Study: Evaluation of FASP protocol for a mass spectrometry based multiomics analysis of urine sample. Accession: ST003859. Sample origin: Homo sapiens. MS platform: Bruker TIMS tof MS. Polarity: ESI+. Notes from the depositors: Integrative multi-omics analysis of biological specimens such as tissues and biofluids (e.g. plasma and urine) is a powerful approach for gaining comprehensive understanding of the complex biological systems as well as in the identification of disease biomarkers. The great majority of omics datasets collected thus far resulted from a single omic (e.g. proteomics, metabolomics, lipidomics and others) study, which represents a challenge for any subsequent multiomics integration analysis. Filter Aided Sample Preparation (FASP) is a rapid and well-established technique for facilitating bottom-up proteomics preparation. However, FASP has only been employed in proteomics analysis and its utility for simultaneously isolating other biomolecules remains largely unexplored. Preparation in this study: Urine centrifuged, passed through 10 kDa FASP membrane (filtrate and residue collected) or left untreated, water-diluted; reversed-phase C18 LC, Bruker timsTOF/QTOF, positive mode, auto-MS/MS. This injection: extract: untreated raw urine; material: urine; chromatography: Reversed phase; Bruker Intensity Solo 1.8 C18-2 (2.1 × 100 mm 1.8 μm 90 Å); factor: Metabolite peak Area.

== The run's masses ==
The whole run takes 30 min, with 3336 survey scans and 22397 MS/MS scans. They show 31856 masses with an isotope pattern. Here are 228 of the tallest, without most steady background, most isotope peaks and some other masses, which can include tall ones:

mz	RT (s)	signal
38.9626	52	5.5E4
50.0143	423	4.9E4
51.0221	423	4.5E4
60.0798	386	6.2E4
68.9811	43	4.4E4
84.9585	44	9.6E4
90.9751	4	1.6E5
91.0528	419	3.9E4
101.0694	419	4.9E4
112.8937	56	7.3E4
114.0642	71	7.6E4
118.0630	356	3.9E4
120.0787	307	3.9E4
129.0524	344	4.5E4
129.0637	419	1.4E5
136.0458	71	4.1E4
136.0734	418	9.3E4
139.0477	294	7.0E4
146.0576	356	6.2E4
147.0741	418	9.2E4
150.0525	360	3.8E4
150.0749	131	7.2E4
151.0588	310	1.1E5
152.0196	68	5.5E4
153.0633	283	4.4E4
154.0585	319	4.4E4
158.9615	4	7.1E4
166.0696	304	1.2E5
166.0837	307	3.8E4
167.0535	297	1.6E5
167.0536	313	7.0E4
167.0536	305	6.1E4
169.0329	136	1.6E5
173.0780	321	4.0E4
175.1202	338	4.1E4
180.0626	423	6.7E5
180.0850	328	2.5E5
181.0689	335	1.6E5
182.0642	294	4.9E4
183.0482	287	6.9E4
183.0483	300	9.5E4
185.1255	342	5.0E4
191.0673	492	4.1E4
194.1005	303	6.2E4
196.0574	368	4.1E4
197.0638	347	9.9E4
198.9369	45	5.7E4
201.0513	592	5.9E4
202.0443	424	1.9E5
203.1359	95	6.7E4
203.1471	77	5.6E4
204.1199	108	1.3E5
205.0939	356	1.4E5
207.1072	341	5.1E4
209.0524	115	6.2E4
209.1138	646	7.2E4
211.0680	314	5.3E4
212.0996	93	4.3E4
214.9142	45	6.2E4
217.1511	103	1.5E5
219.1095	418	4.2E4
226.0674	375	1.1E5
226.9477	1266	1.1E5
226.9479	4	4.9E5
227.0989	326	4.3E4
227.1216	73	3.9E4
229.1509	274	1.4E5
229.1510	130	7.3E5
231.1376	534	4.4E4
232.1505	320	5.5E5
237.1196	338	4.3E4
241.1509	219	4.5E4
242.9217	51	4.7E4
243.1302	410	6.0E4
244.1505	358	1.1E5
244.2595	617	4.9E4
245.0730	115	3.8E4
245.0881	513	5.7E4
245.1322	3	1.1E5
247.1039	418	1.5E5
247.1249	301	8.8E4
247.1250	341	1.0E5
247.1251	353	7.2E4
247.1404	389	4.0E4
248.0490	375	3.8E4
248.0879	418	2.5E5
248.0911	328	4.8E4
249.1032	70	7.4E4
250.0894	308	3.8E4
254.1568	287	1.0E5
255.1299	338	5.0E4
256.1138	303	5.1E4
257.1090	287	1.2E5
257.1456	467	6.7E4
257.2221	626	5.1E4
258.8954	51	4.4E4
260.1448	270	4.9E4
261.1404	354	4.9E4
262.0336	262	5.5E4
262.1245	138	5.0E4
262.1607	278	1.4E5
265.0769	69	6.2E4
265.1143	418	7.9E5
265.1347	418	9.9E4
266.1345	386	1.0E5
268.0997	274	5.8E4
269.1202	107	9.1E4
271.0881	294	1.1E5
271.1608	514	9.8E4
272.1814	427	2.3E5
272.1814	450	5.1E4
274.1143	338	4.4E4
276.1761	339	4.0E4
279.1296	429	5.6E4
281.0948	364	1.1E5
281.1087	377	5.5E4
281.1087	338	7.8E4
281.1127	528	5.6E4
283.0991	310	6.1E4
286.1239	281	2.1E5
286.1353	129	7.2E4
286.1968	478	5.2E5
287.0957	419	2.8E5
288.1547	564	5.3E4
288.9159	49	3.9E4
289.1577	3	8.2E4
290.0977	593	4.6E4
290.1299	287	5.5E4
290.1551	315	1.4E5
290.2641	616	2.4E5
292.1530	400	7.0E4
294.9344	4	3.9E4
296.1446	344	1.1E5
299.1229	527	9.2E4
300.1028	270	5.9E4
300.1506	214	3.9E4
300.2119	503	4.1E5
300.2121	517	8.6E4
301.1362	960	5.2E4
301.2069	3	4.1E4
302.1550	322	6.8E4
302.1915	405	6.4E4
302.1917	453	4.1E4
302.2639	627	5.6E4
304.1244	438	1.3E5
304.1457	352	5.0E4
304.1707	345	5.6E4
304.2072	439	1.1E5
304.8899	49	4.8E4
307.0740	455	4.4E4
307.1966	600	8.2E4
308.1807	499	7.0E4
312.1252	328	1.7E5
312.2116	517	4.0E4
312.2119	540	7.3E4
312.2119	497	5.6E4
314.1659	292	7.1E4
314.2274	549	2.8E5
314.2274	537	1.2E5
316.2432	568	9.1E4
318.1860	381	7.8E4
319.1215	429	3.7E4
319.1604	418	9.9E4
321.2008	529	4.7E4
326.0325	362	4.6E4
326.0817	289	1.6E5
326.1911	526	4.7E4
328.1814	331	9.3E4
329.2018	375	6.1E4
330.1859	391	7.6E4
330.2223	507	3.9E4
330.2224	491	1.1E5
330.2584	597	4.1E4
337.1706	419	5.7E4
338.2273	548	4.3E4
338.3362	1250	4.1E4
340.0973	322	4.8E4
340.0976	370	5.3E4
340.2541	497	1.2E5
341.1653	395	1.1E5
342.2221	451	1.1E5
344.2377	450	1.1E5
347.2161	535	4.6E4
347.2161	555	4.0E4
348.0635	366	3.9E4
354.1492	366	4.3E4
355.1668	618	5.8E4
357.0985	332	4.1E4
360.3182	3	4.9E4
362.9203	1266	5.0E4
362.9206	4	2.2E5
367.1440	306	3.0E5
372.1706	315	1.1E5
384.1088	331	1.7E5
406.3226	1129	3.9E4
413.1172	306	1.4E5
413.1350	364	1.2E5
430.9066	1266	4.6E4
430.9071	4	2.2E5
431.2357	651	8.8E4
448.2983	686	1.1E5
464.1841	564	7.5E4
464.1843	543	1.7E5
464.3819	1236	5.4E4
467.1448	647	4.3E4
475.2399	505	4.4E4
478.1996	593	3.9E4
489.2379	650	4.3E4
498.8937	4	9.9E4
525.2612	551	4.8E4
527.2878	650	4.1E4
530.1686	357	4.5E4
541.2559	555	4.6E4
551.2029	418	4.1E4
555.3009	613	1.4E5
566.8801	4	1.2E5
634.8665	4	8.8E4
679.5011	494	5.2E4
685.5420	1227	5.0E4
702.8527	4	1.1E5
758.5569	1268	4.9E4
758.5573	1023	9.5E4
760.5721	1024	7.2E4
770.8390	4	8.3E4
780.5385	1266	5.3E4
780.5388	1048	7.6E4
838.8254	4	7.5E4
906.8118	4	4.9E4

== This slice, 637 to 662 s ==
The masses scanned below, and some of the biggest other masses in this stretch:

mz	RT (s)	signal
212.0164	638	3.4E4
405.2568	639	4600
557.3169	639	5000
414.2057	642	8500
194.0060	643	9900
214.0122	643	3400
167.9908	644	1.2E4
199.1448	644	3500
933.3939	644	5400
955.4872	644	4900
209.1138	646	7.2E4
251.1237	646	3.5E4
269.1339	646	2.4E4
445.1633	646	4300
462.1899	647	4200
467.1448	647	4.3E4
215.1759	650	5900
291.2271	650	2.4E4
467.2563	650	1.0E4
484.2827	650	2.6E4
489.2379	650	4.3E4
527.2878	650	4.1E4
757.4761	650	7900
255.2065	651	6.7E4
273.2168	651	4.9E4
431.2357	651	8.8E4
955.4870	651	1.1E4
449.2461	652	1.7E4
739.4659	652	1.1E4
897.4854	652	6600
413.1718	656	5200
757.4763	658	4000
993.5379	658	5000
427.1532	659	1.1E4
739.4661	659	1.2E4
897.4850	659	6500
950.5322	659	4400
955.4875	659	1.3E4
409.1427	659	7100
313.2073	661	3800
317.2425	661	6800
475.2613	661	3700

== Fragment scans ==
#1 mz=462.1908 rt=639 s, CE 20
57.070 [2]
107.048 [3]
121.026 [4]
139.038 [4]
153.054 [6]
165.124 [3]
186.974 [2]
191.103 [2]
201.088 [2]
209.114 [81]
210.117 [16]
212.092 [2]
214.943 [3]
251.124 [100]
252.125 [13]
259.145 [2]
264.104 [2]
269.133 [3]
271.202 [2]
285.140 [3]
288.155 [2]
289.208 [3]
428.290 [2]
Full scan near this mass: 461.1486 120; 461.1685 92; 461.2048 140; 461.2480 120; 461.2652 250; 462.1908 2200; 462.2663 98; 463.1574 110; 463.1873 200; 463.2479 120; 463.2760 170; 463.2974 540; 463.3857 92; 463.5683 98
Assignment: Likely formula C20H28O11 ([M+NH4]+, ion C20H32NO11+). Confidence 0.95.

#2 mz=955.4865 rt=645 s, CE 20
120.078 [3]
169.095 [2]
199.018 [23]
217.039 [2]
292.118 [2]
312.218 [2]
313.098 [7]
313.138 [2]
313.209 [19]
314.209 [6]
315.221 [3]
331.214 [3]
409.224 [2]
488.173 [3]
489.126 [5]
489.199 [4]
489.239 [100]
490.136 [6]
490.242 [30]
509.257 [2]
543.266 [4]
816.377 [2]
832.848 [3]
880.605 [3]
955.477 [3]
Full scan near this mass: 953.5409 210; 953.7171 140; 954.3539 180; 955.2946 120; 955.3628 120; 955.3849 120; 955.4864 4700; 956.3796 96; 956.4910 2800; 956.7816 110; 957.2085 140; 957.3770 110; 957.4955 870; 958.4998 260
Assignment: Ion formula C50H76NaO16+; adduct and structure open. Confidence 0.98. Class: Steroids and steroid derivatives.

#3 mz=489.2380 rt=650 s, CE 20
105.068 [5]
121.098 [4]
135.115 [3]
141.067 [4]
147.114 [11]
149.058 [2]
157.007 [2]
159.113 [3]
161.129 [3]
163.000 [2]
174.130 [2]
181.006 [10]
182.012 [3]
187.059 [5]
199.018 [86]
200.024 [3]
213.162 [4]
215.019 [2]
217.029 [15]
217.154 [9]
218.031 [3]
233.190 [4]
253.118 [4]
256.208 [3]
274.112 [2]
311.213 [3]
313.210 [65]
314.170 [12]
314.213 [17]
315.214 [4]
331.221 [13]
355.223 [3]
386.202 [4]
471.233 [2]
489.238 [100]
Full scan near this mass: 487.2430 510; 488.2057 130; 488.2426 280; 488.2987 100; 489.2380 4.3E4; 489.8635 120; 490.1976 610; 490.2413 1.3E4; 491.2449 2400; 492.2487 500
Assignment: [M+Na]+ of C25H38O8; probably Androsterone glucuronide, CC12CCC3C(CCC4CC(OC5OC(C(=O)O)C(O)C(O)C5O)CCC43C)C1CCC2=O or a near isomer. Confidence 0.86.

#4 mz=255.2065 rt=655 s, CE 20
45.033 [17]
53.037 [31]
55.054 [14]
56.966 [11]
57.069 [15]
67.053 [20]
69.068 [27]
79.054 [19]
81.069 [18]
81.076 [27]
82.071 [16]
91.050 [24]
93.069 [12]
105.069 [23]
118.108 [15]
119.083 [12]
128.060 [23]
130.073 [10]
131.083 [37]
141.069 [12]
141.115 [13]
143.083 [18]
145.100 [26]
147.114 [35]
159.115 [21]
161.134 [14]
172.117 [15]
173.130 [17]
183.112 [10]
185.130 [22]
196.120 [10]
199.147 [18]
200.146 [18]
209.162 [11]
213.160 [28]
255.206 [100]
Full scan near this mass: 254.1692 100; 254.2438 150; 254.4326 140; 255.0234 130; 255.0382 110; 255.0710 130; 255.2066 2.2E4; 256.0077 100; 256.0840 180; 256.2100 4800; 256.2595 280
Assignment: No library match. No formula scored well. Neutral losses: C3H6 to 213.160. Fragments with one fitting formula: 69.068 C5H9+, 57.069 C4H9+, 55.054 C4H7+, 45.033 C2H5O+.

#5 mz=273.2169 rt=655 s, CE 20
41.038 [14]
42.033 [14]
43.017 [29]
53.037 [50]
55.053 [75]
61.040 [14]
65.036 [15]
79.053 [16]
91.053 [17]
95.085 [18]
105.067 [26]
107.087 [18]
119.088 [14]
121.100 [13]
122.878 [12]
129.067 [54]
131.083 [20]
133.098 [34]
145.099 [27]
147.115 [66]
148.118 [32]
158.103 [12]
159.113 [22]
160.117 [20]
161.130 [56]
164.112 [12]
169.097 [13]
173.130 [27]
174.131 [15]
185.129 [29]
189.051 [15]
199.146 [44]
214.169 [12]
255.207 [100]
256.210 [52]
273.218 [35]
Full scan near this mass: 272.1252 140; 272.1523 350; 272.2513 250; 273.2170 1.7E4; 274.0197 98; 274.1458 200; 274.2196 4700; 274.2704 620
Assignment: Ion formula C19H29O+; adduct and structure open. Possibly formed in the source. Confidence 0.99.

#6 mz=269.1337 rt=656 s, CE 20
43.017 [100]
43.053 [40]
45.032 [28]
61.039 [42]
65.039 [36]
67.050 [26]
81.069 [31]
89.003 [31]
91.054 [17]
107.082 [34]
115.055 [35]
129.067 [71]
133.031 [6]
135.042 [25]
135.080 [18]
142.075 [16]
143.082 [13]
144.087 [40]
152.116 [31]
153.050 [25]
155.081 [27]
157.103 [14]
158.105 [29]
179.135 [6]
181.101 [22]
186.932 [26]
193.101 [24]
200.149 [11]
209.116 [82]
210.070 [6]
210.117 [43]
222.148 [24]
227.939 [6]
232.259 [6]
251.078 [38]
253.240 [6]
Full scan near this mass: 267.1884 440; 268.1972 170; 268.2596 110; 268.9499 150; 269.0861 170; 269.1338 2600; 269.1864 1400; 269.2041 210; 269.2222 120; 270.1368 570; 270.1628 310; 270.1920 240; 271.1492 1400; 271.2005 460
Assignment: Ion formula probably C14H21O5+. This scan alone may not settle the call.

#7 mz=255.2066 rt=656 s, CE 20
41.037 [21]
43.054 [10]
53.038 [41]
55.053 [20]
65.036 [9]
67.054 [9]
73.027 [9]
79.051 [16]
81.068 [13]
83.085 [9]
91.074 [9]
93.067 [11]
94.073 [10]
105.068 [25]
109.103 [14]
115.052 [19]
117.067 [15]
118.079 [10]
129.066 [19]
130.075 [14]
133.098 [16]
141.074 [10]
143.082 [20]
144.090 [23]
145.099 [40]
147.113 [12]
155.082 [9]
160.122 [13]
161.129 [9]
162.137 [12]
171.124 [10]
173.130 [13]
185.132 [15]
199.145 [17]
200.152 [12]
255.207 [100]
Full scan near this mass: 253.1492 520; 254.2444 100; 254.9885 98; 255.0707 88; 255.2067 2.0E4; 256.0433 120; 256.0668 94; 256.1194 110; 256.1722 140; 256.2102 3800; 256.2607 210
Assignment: Comes out with scan 5, which has this ion among its fragments, so it may be a piece formed before the scan. Going by this scan only: Ion formula probably C19H27+. This ion alone may not settle the call.

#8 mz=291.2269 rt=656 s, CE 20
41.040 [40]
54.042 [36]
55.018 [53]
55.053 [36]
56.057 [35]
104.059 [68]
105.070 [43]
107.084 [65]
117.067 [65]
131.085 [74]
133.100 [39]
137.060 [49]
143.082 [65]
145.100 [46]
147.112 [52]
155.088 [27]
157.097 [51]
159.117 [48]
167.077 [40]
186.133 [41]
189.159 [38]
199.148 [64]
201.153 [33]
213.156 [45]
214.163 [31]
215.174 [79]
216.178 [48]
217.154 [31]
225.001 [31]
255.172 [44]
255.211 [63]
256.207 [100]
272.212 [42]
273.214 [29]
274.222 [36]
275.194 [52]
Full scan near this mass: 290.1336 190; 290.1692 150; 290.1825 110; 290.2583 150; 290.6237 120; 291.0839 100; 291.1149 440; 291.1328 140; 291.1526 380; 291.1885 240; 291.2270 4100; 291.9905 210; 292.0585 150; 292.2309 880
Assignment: Ion formula probably C19H31O2+. This ion alone may not settle the call. Some main peaks are unassigned, so the spectrum may be mixed.

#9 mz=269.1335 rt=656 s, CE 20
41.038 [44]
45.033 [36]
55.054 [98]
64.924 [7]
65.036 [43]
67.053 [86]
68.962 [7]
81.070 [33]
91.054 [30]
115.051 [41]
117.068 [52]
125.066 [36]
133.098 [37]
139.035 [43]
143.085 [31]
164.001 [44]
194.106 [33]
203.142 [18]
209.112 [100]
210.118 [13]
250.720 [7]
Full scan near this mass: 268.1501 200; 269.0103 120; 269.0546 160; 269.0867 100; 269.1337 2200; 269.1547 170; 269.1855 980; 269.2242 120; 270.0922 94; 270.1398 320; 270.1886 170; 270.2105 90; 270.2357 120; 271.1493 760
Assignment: Ion formula C14H21O5+; adduct and structure open. This scan alone may not settle the call. Confidence 0.91.

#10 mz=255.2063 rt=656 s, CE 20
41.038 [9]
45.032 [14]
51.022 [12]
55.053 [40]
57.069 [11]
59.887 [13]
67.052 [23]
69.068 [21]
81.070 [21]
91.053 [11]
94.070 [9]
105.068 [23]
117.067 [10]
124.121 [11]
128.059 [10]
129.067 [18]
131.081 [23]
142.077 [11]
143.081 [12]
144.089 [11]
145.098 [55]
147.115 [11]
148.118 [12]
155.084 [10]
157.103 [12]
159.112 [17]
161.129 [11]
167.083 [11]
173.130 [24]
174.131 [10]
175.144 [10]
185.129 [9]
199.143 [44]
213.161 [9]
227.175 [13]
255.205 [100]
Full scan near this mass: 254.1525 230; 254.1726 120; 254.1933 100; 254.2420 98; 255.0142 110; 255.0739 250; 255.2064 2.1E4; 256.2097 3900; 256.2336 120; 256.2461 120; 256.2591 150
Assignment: Elutes with scan 5, which has this ion among its fragments, so it may be a piece formed before the scan. Without that clue: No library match. Formula candidates: C14H27N2O2+ 0.29. Neutral losses: C2H4 to 227.175, C3H6 to 213.161, C4H8 to 199.143. Fragments with one fitting formula: 69.068 C5H9+, 57.069 C4H9+, 55.053 C4H7+, 45.032 C2H5O+, 41.038 C3H5+.

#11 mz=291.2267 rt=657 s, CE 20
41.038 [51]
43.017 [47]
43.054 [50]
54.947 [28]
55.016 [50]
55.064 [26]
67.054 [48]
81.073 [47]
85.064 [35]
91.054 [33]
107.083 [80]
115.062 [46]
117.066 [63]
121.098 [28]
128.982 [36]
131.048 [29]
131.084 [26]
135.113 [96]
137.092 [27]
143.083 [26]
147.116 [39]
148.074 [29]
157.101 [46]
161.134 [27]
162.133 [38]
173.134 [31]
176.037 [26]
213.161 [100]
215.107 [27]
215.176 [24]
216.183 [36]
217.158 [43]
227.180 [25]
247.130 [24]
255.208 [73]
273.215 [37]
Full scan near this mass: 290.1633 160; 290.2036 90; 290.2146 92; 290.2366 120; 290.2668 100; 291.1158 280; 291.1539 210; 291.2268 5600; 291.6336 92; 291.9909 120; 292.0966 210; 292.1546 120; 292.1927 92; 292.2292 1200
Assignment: Ion formula probably C19H31O2+. This ion alone may not settle the call.

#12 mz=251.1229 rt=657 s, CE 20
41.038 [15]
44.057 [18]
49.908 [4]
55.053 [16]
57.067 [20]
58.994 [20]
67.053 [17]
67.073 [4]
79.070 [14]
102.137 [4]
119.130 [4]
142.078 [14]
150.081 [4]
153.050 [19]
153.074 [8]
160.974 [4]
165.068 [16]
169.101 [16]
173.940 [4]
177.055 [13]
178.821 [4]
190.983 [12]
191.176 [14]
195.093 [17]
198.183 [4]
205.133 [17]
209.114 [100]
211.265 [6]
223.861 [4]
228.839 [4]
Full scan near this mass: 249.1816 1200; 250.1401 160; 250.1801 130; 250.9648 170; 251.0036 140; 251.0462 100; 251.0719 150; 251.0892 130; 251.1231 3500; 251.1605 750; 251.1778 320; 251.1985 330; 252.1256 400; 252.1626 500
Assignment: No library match. No formula scored well. Neutral losses: C2H2O to 209.114. Fragments with one fitting formula: 55.053 C4H7+, 41.038 C3H5+.

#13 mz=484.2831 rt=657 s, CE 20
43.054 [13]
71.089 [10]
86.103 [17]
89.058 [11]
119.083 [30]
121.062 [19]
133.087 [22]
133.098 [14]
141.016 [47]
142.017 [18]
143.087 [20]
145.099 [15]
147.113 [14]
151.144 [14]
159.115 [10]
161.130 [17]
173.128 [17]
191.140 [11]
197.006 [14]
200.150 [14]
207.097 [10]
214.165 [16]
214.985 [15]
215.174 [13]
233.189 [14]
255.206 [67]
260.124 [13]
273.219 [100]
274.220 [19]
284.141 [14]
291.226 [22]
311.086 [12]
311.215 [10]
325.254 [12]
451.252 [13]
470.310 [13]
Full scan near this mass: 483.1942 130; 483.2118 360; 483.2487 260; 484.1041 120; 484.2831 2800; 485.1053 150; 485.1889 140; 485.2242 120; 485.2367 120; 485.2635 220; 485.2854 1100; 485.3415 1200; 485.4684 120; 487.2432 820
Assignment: Elutes with scan 3, and together they fit one molecule, C25H38O8, as [M+Na]+ there and [M+NH4]+ here. So this ion is probably C25H42NO8+.

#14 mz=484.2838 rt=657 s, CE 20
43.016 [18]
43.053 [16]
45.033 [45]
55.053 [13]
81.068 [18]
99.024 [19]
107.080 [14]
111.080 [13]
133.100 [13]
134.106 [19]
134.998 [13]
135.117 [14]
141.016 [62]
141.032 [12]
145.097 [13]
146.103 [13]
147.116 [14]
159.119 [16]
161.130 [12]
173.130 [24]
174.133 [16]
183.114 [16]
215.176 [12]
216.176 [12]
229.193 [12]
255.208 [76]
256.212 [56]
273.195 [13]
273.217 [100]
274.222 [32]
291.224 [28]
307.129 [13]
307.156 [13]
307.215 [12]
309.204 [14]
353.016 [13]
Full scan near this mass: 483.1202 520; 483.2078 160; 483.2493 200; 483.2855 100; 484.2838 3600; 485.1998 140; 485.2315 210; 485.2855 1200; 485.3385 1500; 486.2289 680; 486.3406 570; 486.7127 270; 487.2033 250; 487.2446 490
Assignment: Comes out with scan 3, and together they fit one molecule, C25H38O8, as [M+Na]+ there and [M+NH4]+ here. That would make the ion C25H42NO8+.

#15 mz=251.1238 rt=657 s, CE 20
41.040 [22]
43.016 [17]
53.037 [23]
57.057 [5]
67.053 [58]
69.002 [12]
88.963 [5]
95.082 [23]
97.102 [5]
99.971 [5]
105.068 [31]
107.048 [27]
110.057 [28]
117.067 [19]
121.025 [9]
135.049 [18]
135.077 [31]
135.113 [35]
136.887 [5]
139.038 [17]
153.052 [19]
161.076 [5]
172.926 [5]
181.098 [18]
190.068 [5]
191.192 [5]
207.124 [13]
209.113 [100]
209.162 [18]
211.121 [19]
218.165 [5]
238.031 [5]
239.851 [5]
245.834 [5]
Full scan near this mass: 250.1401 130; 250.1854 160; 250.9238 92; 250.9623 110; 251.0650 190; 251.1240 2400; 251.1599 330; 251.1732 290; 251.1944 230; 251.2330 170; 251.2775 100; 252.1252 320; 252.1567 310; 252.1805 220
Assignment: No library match. No formula scored well. Neutral losses: C2H2O to 209.113, C6H10O4 to 105.068. Fragments with one fitting formula: 43.016 C2H3O+, 41.040 C3H5+.

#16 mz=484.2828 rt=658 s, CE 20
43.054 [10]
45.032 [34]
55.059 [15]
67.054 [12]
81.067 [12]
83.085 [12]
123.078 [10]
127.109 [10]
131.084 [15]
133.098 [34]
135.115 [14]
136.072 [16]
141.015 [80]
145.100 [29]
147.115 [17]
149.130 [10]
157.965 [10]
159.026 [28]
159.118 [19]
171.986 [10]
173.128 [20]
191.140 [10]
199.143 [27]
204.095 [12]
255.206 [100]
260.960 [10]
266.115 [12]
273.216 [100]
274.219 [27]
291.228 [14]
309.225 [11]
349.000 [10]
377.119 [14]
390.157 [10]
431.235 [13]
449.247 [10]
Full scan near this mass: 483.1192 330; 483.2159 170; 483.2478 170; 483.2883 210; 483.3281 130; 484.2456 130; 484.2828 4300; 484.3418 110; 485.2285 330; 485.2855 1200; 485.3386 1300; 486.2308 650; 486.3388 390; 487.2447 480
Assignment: Appears at about the same time as scan 3, and the two masses fit one molecule, C25H38O8, as [M+Na]+ there and [M+NH4]+ here. The ion is then C25H42NO8+.

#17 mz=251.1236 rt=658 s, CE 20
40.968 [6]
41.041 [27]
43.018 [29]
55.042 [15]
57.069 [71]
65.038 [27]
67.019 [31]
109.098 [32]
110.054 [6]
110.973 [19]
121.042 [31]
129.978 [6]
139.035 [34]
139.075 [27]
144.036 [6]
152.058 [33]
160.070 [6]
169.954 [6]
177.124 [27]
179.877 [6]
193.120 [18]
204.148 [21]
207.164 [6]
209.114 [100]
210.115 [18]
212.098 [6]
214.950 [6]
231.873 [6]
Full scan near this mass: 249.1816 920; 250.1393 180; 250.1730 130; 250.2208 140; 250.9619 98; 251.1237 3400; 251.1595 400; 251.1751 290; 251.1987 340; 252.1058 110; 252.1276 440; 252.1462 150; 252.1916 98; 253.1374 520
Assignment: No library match. Formula candidates: C12H20NaO4+ 0.08. Neutral losses: C2H2O to 209.114, C2H2O3 to 177.124. Fragments with one fitting formula: 67.019 C4H3O+, 57.069 C4H9+, 43.018 C2H3O+.

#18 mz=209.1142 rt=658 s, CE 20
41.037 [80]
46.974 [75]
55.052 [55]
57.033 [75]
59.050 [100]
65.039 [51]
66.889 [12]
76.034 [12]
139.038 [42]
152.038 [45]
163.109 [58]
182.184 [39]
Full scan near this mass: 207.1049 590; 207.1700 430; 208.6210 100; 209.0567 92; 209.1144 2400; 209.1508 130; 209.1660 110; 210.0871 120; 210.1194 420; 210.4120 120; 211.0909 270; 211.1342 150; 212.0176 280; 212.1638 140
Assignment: Ion formula probably C12H17O3+. This scan alone may not settle the call. Confidence 0.73.

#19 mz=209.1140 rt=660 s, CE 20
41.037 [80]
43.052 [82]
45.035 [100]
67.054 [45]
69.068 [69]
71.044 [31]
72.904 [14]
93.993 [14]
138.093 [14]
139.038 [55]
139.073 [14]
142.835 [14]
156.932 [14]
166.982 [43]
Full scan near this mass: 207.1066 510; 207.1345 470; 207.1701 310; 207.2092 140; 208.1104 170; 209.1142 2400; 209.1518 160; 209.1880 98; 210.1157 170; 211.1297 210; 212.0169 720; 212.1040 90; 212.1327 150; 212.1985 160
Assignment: Ion formula probably C12H17O3+. This scan alone may not settle the call. Confidence 0.73.

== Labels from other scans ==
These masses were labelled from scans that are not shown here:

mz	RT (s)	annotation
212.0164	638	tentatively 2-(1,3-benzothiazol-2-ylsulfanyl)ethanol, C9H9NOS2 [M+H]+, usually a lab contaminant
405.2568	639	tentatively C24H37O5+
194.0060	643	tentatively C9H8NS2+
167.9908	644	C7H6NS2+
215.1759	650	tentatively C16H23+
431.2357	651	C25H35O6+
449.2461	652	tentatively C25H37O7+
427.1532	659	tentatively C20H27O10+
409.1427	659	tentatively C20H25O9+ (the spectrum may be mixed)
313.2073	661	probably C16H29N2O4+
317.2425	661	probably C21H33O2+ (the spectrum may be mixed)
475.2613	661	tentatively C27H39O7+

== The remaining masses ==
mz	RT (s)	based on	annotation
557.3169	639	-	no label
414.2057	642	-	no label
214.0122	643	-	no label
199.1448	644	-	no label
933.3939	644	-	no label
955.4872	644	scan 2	C50H76NaO16+
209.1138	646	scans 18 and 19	tentatively C12H17O3+
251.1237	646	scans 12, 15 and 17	no label
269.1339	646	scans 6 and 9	tentatively C14H21O5+
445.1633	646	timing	probably [M+H]+ of the molecule that gives 462.1899 (C20H28O11)
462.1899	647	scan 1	probably C20H28O11 [M+NH4]+
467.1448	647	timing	probably [M+Na]+ of the molecule that gives 462.1899 (C20H28O11)
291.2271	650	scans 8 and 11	tentatively C19H31O2+ (the spectrum may be mixed)
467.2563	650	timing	probably [M+H]+ of the molecule that gives 489.2379 (likely Androsterone glucuronide or an isomer)
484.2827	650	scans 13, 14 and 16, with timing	probably [M+NH4]+ of the molecule that gives 489.2379 (likely Androsterone glucuronide or an isomer)
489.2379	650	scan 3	likely Androsterone glucuronide or an isomer, C25H38O8 [M+Na]+
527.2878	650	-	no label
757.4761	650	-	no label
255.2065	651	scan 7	tentatively C19H27+
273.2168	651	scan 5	C19H29O+
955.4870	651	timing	probably [2M+Na]+ of the molecule that gives 489.2379 (likely Androsterone glucuronide or an isomer)
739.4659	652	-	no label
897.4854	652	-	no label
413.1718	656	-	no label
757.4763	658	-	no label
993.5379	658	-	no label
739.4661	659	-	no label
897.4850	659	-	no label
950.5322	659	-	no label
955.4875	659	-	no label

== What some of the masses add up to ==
- At 647 s, 3 masses probably come from one molecule, C20H28O11: 462.1899 [M+NH4]+, 445.1633 [M+H]+ and 467.1448 [M+Na]+.
- At 650 s, 4 masses probably come from one molecule, likely Androsterone glucuronide or an isomer (C25H38O8): 489.2379 [M+Na]+, 467.2563 [M+H]+, 484.2827 [M+NH4]+ and 955.4870 [2M+Na]+.